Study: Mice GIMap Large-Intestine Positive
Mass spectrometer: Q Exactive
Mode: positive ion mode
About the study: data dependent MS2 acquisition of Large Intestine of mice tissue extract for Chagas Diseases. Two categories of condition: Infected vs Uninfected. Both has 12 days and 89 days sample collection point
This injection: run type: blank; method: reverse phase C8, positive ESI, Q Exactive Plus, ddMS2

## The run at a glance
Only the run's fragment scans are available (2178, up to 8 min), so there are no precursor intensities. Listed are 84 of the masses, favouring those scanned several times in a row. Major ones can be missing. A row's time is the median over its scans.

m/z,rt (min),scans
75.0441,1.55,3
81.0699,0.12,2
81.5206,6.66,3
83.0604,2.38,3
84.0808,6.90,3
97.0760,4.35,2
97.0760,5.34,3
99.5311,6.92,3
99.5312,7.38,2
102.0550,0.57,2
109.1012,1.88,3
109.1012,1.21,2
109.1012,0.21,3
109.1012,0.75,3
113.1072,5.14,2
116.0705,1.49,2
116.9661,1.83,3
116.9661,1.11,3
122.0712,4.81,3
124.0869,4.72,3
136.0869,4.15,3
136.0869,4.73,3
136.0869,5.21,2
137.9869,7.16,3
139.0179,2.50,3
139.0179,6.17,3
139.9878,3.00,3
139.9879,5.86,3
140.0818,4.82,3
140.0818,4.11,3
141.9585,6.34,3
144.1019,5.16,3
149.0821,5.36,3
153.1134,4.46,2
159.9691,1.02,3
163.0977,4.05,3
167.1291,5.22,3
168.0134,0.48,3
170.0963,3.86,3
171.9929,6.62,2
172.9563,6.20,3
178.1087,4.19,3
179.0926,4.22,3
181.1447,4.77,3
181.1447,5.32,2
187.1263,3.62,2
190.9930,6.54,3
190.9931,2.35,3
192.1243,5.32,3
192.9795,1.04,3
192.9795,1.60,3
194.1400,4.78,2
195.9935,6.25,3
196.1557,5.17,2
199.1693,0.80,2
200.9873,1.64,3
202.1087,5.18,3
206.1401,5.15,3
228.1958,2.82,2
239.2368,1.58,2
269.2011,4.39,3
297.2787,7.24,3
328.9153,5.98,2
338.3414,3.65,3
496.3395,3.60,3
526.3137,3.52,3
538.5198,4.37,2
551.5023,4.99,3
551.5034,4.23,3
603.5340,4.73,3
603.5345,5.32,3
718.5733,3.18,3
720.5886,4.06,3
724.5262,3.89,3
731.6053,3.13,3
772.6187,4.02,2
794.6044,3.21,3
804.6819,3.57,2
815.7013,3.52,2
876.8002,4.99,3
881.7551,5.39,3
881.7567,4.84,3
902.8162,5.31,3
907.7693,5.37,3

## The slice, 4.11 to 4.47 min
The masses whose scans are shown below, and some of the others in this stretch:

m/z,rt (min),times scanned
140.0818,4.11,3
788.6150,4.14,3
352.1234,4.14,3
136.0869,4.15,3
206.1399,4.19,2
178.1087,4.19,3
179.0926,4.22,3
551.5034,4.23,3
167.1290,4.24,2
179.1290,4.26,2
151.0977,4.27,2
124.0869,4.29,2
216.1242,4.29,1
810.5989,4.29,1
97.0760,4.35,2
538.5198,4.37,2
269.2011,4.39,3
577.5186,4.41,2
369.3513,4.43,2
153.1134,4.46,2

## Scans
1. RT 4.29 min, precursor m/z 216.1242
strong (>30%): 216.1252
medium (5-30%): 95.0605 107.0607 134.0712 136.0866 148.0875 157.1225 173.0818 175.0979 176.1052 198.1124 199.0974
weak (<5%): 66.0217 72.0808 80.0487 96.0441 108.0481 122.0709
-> Composition C11H14N5+; not identified further.
Peak formulas, by exact mass: 66.0217 C3H2N2+•; 72.0808 C4H10N+; 80.0487 C5H6N+; 95.0605 C5H7N2+; 107.0607 C6H7N2+; 122.0709 C6H8N3+ loss of C5H6N2; 134.0712 C7H8N3+ loss of C4H6N2; 136.0866 C7H10N3+ loss of C4H4N2; 148.0875 C8H10N3+ loss of C3H4N2; 173.0818 C9H9N4+ loss of C2H5N; 175.0979 C9H11N4+ loss of C2H3N; 176.1052 C9H12N4+•; 199.0974 C11H11N4+ loss of NH3; 216.1252 precursor

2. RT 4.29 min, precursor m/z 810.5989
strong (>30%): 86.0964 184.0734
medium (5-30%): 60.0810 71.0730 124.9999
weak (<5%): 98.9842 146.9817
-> Likely formula C46H84NO8P ([M+H]+, ion C46H85NO8P+). Likely class: Glycerophospholipids.
Peak formulas, by exact mass: 60.0810 C3H10N+; 86.0964 C5H12N+; 98.9842 H4O4P+; 124.9999 C2H6O4P+; 184.0734 C5H15NO4P+

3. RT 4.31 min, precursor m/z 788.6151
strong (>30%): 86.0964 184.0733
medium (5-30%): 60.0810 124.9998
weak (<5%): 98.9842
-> Fragments are those of a phosphatidylcholine. Mass fits PC 36:1, C44H86NO8P, as [M+H]+.
Peak formulas, by exact mass: 60.0810 C3H10N+; 86.0964 C5H12N+; 98.9842 H4O4P+; 124.9998 C2H6O4P+; 184.0733 C5H15NO4P+

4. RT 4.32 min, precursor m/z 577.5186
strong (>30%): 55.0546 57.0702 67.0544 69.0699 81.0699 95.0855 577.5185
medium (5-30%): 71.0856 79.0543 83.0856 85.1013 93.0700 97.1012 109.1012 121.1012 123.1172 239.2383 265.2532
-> Composition C37H69O4+; not identified further. Likely class: Glycerolipids.
Peak formulas, by exact mass: 55.0546 C4H7+; 57.0702 C4H9+; 67.0544 C5H7+; 69.0699 C5H9+; 71.0856 C5H11+; 79.0543 C6H7+; 81.0699 C6H9+; 83.0856 C6H11+; 85.1013 C6H13+; 93.0700 C7H9+; 95.0855 C7H11+; 97.1012 C7H13+; 109.1012 C8H13+; 121.1012 C9H13+; 123.1172 C9H15+; 265.2532 C18H33O+; 577.5185 precursor

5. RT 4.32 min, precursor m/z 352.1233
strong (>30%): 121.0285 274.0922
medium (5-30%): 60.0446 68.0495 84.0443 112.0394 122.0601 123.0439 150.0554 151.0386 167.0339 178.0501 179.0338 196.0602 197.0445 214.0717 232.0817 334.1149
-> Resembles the [M+H]+ spectrum of Aceneuramic acid (CC(=O)NC(C(O)CC(=O)C(=O)O)C(O)C(O)C(O)CO, m/z 310.1133); the precursor differs by +C2H2O. 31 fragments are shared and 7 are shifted. Formula C13H21NO10, [M+H]+. The formula is firmer than the structure.
Peak formulas, by exact mass: 60.0446 C2H6NO+; 68.0495 C4H6N+; 84.0443 C4H6NO+; 112.0394 C5H6NO2+; 121.0285 C7H5O2+; 122.0601 C7H8NO+; 123.0439 C7H7O2+; 150.0554 C8H8NO2+; 151.0386 C8H7O3+; 167.0339 C8H7O4+; 178.0501 C9H8NO3+; 179.0338 C9H7O4+; 214.0717 C9H12NO5+; 232.0817 C9H14NO6+; 274.0922 C11H16NO7+ loss of C2H6O3

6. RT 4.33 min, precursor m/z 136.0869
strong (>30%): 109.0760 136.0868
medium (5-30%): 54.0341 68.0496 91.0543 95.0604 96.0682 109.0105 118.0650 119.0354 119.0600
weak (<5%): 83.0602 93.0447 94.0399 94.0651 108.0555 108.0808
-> Composition C7H10N3+; not identified further.
Peak formulas, by exact mass: 54.0341 C3H4N+ loss of C4H6N2; 68.0496 C4H6N+ loss of C3H4N2; 83.0602 C4H7N2+ loss of C3H3N; 93.0447 C5H5N2+ loss of C2H5N; 94.0399 C4H4N3+ loss of C3H6; 94.0651 C6H8N+ loss of CH2N2; 95.0604 C5H7N2+ loss of C2H3N; 108.0555 C5H6N3+ loss of C2H4; 109.0760 C6H9N2+ loss of HCN; 119.0600 C7H7N2+ loss of NH3; 136.0868 precursor

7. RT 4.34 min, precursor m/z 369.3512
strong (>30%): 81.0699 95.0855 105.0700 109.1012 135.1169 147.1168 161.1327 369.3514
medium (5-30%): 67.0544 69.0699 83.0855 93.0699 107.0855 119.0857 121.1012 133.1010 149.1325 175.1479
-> Composition C27H45+; not identified further. Likely class: Steroids and steroid derivatives.
Peak formulas, by exact mass: 67.0544 C5H7+; 69.0699 C5H9+; 81.0699 C6H9+; 83.0855 C6H11+; 93.0699 C7H9+; 95.0855 C7H11+; 105.0700 C8H9+; 107.0855 C8H11+; 109.1012 C8H13+; 119.0857 C9H11+; 121.1012 C9H13+; 133.1010 C10H13+; 135.1169 C10H15+; 147.1168 C11H15+; 149.1325 C11H17+; 161.1327 C12H17+; 175.1479 C13H19+; 369.3514 precursor

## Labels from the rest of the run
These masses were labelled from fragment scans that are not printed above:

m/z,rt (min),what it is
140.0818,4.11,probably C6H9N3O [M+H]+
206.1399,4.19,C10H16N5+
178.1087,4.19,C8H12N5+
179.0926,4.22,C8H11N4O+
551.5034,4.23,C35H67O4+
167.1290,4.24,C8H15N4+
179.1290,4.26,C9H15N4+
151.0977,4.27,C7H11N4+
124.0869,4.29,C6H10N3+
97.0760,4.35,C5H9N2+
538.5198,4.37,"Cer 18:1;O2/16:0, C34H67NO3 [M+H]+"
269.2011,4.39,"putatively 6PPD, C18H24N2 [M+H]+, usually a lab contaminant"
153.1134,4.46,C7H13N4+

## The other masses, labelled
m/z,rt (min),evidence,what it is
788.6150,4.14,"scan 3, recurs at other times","PC 36:1, C44H86NO8P [M+H]+ (perhaps background, or a peak's tail)"
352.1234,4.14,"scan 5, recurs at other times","probably C13H21NO10 [M+H]+ (perhaps background, or a peak's tail)"
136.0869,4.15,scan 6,C7H10N3+
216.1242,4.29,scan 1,C11H14N5+
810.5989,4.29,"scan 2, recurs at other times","probably C46H84NO8P [M+H]+ (perhaps background, or a peak's tail)"
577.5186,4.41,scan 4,C37H69O4+
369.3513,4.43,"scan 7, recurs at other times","C27H45+ (perhaps background, or a peak's tail)"